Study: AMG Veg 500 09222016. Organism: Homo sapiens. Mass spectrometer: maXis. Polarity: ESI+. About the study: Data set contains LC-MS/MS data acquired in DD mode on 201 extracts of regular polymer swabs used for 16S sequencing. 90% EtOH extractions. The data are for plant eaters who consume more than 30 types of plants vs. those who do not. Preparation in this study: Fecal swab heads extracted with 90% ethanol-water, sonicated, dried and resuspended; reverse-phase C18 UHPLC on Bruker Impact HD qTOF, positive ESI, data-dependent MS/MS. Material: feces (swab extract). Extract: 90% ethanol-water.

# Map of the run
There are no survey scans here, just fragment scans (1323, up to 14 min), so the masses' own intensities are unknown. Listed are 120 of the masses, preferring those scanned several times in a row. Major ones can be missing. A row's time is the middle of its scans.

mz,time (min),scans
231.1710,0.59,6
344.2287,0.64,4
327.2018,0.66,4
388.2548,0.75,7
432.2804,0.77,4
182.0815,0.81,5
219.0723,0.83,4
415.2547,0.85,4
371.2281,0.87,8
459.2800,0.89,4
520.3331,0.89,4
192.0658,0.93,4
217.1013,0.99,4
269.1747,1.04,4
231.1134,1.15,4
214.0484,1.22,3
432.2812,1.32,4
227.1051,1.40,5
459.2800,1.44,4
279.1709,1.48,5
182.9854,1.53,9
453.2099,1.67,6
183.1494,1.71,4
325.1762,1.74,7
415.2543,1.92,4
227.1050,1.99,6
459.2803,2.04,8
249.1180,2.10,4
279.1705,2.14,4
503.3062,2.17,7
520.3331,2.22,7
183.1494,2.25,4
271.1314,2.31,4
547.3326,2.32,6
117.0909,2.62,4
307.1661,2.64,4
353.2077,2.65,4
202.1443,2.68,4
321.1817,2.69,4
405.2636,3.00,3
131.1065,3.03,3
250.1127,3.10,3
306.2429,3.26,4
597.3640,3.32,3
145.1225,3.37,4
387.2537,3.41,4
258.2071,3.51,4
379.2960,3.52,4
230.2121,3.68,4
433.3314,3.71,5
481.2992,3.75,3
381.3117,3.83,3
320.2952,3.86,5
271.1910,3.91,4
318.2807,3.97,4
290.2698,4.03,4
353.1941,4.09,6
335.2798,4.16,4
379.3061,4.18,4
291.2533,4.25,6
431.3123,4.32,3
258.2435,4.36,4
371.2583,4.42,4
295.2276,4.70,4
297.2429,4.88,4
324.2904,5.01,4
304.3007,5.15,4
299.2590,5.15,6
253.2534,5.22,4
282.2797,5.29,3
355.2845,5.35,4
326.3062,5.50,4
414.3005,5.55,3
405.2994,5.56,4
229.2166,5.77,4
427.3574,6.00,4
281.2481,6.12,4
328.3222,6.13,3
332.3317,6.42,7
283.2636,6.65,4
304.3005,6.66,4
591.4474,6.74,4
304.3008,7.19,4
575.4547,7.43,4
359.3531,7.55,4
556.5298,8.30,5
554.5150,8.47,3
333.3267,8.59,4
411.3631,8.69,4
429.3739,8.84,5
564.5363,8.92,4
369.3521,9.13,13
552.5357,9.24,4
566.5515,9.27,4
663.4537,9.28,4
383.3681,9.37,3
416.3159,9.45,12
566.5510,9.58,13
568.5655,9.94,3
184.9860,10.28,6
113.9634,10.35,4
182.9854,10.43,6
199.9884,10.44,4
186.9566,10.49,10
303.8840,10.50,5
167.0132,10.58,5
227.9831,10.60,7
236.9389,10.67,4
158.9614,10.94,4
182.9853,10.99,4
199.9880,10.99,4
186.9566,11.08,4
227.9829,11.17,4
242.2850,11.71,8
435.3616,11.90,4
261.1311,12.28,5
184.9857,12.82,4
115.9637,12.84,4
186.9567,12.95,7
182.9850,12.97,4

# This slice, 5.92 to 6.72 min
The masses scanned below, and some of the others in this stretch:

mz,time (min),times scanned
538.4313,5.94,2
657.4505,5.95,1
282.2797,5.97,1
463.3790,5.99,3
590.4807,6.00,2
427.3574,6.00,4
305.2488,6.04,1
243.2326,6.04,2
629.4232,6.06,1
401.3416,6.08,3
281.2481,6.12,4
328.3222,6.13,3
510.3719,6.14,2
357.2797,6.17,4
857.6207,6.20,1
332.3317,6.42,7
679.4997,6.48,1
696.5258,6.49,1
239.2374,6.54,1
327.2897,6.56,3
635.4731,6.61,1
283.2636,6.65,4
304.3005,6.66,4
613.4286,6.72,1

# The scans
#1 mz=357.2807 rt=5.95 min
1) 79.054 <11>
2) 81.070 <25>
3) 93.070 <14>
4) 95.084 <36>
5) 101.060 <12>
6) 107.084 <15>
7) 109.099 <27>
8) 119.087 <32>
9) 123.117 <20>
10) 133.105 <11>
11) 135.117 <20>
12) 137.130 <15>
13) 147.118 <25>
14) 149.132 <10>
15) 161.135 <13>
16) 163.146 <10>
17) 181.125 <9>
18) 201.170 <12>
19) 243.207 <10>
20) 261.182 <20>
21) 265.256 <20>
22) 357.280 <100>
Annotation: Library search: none. No confident formula. By mass alone: 149.132 C11H17+, 135.117 C10H15+, 123.117 C9H15+, 101.060 C5H9O2+, 93.070 C7H9+, 81.070 C6H9+, 79.054 C6H7+.

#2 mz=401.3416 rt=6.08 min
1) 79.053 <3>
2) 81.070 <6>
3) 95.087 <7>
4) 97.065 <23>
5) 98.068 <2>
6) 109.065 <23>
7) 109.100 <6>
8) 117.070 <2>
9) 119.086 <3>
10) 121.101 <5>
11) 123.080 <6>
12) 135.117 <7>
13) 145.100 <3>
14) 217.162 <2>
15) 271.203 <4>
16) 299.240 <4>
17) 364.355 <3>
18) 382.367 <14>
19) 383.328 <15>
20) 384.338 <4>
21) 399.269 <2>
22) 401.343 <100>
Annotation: Ion formula C27H45O2+; adduct and structure open. Estimated probability 1.00. Likely class: Steroids and steroid derivatives.
Ranked candidates for C27H44O2 [M+H]+:
- CC(C)CCCC(C)C1(O)CCC2C3CCC4=CC(=O)CCC4(C)C3CCC21C 4%
- 3-oxocholest-4-en-26-ol, CC(CO)CCCC(C)C1CCC2C3CCC4=CC(=O)CCC4(C)C3CCC12C 4%
- CC(C)CC(O)CC(C)C1CCC2C3CCC4=CC(=O)CCC4(C)C3CCC12C 4%
- CC(C)CCC(O)C(C)C1CCC2C3CCC4=CC(=O)CCC4(C)C3CCC12C 4%
- none of these 84%
Fragment ions:
- 401.343: precursor
- 384.338: C27H44O+•
- 135.117: C10H15+
- 123.080: C8H11O+
- 121.101: C9H13+
- 119.086: C9H11+
- 117.070: C9H9+
- 109.100: C8H13+
- 109.065: C7H9O+
- 97.065: C6H9O+
- 81.070: C6H9+
- 79.053: C6H7+

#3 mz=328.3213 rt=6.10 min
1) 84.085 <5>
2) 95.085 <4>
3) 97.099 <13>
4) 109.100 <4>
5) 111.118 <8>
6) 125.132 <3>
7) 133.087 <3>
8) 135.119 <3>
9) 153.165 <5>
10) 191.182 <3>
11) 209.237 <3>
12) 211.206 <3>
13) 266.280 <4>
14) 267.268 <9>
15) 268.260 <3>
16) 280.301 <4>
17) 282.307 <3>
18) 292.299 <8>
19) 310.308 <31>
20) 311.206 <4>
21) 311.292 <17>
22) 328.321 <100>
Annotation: Ion formula C20H42NO2+; adduct and structure open.

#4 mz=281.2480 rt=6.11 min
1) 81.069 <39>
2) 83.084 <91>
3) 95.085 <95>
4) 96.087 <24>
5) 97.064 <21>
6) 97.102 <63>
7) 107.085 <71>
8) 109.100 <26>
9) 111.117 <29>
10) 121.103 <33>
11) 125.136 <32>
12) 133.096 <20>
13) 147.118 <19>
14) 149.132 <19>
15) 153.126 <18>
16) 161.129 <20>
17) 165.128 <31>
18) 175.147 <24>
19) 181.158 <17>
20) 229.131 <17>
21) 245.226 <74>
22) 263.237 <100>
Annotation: Ion formula C18H33O2+; adduct and structure open. A better scan would help confirm this. Estimated probability 0.98.
Fragment ions:
- 263.237: C18H31O+
- 245.226: C18H29+
- 181.158: C12H21O+
- 149.132: C11H17+
- 147.118: C11H15+
- 111.117: C8H15+
- 109.100: C8H13+
- 107.085: C8H11+
- 97.102: C7H13+
- 95.085: C7H11+

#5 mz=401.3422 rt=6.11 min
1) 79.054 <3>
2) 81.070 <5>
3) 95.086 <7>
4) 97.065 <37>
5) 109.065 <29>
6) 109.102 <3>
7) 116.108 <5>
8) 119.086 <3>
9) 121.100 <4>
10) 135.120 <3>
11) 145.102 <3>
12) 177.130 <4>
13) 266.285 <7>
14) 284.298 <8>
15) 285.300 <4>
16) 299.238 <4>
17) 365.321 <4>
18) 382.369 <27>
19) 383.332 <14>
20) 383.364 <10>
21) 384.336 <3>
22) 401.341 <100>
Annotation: Ion formula C27H45O2+; adduct and structure open. Estimated probability 0.99. Likely class: Steroids and steroid derivatives.
Ranked candidates for C27H44O2 [M+H]+:
- CC(C)CCCC(C)C1(O)CCC2C3CCC4=CC(=O)CCC4(C)C3CCC21C 7%
- CCC(CCC(C)(C)O)C1CCC2C3CCC4=CC(=O)CCC4(C)C3CCC12C 4%
- CC(C)CC(O)CC(C)C1CCC2C3CCC4=CC(=O)CCC4(C)C3CCC12C 4%
- 7-alpha-hydroxy-4-cholesten-3-one, CC(C)CCCC(C)C1CCC2C3C(O)CC4=CC(=O)CCC4(C)C3CCC12C 4%
- none of these 81%
Fragment ions:
- 383.332: C27H43O+
- 365.321: C27H41+
- 299.238: C21H31O+
- 145.102: C11H13+
- 121.100: C9H13+
- 119.086: C9H11+
- 109.102: C8H13+
- 109.065: C7H9O+
- 97.065: C6H9O+
- 95.086: C7H11+
- 81.070: C6H9+
- 79.054: C6H7+

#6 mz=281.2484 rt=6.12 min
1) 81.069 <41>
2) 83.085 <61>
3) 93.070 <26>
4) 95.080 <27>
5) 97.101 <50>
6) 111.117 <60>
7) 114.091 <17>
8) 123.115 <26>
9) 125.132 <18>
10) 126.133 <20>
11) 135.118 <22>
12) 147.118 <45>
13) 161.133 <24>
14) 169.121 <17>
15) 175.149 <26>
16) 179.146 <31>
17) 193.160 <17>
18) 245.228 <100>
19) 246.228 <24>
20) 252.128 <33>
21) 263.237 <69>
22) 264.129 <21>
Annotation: Ion formula C18H33O2+; adduct and structure open. A better scan would help confirm this.

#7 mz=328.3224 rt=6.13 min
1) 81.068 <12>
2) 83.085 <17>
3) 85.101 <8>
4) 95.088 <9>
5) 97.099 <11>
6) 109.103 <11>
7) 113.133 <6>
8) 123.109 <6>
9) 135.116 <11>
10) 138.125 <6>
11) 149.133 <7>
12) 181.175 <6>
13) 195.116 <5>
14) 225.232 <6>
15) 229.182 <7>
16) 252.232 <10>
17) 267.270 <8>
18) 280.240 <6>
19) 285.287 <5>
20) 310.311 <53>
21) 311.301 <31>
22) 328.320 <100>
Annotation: Ion formula C20H42NO2+; adduct and structure open.

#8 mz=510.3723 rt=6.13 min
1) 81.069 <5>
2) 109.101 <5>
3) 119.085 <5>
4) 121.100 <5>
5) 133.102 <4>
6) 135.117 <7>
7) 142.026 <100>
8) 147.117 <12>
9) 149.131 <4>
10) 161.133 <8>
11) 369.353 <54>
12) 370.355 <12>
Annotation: C29H52NO4P, [M+H]+, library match (level 2). SMILES CC(C)CCCC(C)C1CCC2C3CC=C4CC(OP(=O)(O)OCCN)CCC4(C)C3CCC12C Stereochemistry is not determined.
Fragment ions:
- 369.353: C27H45+ (piece *C1CCC2(C)C(=CCC3C2CCC2(C)C(C(C)CCCC(C)C)CCC32)C1)
- 161.133: C12H17+
- 147.117: C11H15+
- 142.026: C2H9NO4P+
- 135.117: C10H15+
- 119.085: C9H11+
- 109.101: C8H13+
- 81.069: C6H9+

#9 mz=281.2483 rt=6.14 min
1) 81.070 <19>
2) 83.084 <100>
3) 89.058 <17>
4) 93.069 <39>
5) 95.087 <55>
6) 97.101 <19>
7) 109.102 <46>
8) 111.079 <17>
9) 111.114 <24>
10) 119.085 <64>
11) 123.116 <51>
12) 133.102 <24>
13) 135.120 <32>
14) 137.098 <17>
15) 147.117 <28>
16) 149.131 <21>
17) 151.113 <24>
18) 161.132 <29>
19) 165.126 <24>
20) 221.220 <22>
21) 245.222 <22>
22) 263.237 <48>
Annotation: Ion formula C18H33O2+; adduct and structure open.

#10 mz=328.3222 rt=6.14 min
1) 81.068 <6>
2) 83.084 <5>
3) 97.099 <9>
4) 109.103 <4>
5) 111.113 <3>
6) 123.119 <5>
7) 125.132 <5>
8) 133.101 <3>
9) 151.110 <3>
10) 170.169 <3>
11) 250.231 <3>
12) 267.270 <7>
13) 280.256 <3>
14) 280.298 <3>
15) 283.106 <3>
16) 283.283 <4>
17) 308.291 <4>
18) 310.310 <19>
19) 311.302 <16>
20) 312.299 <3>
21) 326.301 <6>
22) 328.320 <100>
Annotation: Ion formula C20H42NO2+; adduct and structure open.

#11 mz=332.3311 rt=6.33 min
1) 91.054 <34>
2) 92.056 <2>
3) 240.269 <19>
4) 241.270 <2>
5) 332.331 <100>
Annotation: [M]+ of C23H42N: Benzyl-dimethyl-tetradecylammonium, CCCCCCCCCCCCCC[N+](C)(C)Cc1ccccc1, or an isomer much like it. Estimated probability 0.90. Likely class: Benzene and substituted derivatives.
Fragment ions:
- 332.331: precursor
- 240.269: C16H34N+
- 91.054: C7H7+

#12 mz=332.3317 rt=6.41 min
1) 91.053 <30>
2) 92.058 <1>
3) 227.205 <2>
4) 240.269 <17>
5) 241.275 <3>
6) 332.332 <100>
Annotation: Likely Benzyl-dimethyl-tetradecylammonium, CCCCCCCCCCCCCC[N+](C)(C)Cc1ccccc1 or a close isomer (C23H42N, [M]+). Estimated probability 0.87. Likely class: Benzene and substituted derivatives. A better scan would help confirm this.
Fragment ions:
- 332.332: precursor
- 240.269: C16H34N+
- 91.053: C7H7+

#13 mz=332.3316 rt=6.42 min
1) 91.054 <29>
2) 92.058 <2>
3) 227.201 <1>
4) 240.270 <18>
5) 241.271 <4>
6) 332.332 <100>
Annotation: Likely Benzyl-dimethyl-tetradecylammonium, CCCCCCCCCCCCCC[N+](C)(C)Cc1ccccc1 or a close isomer (C23H42N, [M]+). Estimated probability 0.87. Likely class: Benzene and substituted derivatives. A better scan would help confirm this.
Fragment ions:
- 332.332: precursor
- 91.054: C7H7+

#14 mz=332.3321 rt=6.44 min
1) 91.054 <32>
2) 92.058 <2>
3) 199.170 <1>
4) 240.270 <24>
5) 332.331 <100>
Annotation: Likely Benzyl-dimethyl-tetradecylammonium, CCCCCCCCCCCCCC[N+](C)(C)Cc1ccccc1 or a close isomer (C23H42N, [M]+). Estimated probability 0.83. Likely class: Benzene and substituted derivatives. A better scan would help confirm this.
Fragment ions:
- 332.331: precursor
- 91.054: C7H7+

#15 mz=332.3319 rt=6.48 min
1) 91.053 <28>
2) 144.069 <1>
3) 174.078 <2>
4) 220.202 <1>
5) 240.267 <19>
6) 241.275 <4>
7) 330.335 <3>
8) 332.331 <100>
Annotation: Ion formula C23H42N+; adduct and structure open. A better scan would help confirm this.

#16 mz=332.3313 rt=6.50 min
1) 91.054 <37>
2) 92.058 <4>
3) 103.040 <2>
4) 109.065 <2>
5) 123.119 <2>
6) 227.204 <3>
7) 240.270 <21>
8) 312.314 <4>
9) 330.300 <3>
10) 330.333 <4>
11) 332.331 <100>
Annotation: Likely Benzyl-dimethyl-tetradecylammonium, CCCCCCCCCCCCCC[N+](C)(C)Cc1ccccc1 or a close isomer (C23H42N, [M]+). Estimated probability 0.90. Likely class: Benzene and substituted derivatives. A better scan would help confirm this.
Fragment ions:
- 332.331: precursor
- 91.054: C7H7+

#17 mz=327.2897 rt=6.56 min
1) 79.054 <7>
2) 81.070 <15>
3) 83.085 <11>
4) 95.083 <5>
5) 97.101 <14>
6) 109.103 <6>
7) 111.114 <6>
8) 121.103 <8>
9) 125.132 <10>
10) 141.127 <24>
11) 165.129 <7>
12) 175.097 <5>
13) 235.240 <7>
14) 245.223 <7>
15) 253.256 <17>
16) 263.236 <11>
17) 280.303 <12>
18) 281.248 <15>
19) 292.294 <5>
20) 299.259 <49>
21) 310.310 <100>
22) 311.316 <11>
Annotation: Ion formula C20H39O3+; adduct and structure open. A better scan would help confirm this. Some main peaks are unassigned, so the spectrum may be mixed.

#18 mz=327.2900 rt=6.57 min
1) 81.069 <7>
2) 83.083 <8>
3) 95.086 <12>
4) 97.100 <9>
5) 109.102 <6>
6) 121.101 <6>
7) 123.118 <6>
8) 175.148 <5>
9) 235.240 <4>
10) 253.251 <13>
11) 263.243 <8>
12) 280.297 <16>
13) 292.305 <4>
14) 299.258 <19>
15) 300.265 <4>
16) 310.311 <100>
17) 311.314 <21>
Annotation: Ion formula C20H39O3+; adduct and structure open. A better scan would help confirm this. Some main peaks are unassigned, so the spectrum may be mixed.

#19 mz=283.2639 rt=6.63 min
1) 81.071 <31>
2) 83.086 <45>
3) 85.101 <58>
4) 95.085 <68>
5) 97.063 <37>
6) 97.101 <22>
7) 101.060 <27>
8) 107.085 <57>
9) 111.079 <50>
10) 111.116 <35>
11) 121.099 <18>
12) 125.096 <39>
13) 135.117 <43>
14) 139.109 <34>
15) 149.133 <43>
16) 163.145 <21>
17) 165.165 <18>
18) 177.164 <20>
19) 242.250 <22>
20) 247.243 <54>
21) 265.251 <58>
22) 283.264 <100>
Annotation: Ion formula C18H35O2+; adduct and structure open. Estimated probability 1.00. Likely class: Fatty Acyls.
Fragment ions:
- 283.264: precursor
- 265.251: C18H33O+
- 149.133: C11H17+
- 135.117: C10H15+
- 125.096: C8H13O+
- 111.116: C8H15+
- 111.079: C7H11O+
- 107.085: C8H11+
- 101.060: C5H9O2+
- 97.101: C7H13+
- 95.085: C7H11+
- 85.101: C6H13+
- 83.086: C6H11+
- 81.071: C6H9+

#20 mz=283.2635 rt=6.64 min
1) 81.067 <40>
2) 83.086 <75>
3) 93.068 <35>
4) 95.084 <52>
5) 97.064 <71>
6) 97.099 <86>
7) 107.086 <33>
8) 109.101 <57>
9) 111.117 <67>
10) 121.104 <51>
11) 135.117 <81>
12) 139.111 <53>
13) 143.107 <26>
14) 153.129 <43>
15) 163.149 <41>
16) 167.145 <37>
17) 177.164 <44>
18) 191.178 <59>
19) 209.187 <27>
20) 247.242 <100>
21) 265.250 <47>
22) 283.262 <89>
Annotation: Ion formula C18H35O2+; adduct and structure open. A better scan would help confirm this.

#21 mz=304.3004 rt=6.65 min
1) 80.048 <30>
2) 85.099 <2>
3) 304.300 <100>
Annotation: Likely Cetylpyridinium, CCCCCCCCCCCCCCCC[n+]1ccccc1 or a close isomer (C21H38N, [M]+). Estimated probability 0.84. Likely class: Pyridines and derivatives. A better scan would help confirm this.
Fragment ions:
- 304.300: precursor
- 80.048: C5H6N+

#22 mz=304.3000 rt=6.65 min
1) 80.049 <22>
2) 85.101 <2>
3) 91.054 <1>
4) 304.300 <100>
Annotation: Likely Cetylpyridinium, CCCCCCCCCCCCCCCC[n+]1ccccc1 or a close isomer (C21H38N, [M]+). Estimated probability 0.84. Likely class: Pyridines and derivatives. A better scan would help confirm this.
Fragment ions:
- 304.300: precursor
- 91.054: C7H7+
- 85.101: C6H13+
- 80.049: C5H6N+

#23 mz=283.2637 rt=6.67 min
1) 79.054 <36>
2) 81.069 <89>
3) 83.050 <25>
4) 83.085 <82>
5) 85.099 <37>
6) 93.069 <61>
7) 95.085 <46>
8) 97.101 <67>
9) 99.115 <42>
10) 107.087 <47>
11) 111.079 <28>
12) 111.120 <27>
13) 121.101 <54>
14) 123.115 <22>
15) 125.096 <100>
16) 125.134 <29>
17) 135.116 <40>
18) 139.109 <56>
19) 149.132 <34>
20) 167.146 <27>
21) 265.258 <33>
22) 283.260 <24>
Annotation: C18H35O2+; most likely C18H34O2 as [M+H]+. No structure assigned. Estimated probability 0.82. Likely class: Fatty Acyls.
Fragment ions:
- 283.260: precursor
- 149.132: C11H17+
- 135.116: C10H15+
- 125.096: C8H13O+
- 121.101: C9H13+
- 97.101: C7H13+
- 95.085: C7H11+
- 93.069: C7H9+
- 83.085: C6H11+
- 81.069: C6H9+
- 79.054: C6H7+

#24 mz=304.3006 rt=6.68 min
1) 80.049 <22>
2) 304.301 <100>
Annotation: Likely Cetylpyridinium, CCCCCCCCCCCCCCCC[n+]1ccccc1 or a close isomer (C21H38N, [M]+). Estimated probability 0.84. Likely class: Pyridines and derivatives.
Ranked candidates for C21H38N [M]+:
- Cetylpyridinium, CCCCCCCCCCCCCCCC[n+]1ccccc1 48%
- none of these 52%
Fragment ions:
- 304.301: precursor
- 80.049: C5H6N+

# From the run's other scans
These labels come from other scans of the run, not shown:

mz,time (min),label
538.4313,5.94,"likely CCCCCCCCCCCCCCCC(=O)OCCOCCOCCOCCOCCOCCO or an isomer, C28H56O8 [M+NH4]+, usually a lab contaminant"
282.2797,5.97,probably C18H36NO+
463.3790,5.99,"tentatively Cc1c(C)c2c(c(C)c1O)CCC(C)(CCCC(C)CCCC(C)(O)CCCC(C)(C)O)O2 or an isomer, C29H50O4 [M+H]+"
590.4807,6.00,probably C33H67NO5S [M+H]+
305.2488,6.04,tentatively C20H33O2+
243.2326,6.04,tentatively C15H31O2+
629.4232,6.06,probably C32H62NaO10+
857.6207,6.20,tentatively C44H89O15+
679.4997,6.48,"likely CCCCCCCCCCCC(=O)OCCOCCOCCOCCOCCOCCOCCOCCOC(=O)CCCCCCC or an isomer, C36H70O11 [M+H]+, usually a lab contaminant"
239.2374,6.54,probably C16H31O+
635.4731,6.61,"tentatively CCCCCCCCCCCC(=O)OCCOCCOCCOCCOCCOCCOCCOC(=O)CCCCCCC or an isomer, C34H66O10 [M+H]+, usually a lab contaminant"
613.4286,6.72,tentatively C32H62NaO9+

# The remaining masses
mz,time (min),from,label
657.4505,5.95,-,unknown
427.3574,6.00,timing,probably [M+H-2H2O]+ of the molecule that gives 463.3790 (C29H50O4)
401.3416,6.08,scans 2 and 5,C27H45O2+
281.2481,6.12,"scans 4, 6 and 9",probably C18H33O2+
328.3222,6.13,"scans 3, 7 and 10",probably C20H42NO2+
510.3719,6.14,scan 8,"putatively CC(C)CCCC(C)C1CCC2C3CC=C4CC(OP(=O)(O)OCCN)CCC4(C)C3CCC12C, C29H52NO4P [M+H]+"
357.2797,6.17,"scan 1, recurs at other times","unknown (perhaps background, or a peak's tail)"
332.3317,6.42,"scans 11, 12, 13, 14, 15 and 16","Benzyl-dimethyl-tetradecylammonium or an isomer, C23H42N [M]+, usually a lab contaminant"
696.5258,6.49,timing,"probably [M+NH4]+ of the molecule that gives 679.4997 (C36H70O11), usually a lab contaminant"
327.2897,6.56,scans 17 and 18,probably C20H39O3+ (the spectrum may be mixed)
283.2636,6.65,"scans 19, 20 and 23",probably C18H34O2 [M+H]+
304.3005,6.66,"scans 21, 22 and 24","likely Cetylpyridinium or an isomer, C21H38N [M]+, usually a lab contaminant"

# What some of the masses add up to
- At 5.99 min, 2 masses probably come from one molecule, tentatively Cc1c(C)c2c(c(C)c1O)CCC(C)(CCCC(C)CCCC(C)(O)CCCC(C)(C)O)O2 or an isomer (C29H50O4): 463.3790 [M+H]+ and 427.3574 [M+H-2H2O]+.
- At 6.48 min, 2 masses probably come from one molecule, likely CCCCCCCCCCCC(=O)OCCOCCOCCOCCOCCOCCOCCOCCOC(=O)CCCCCCC or an isomer (C36H70O11), usually a lab contaminant: 679.4997 [M+H]+ and 696.5258 [M+NH4]+.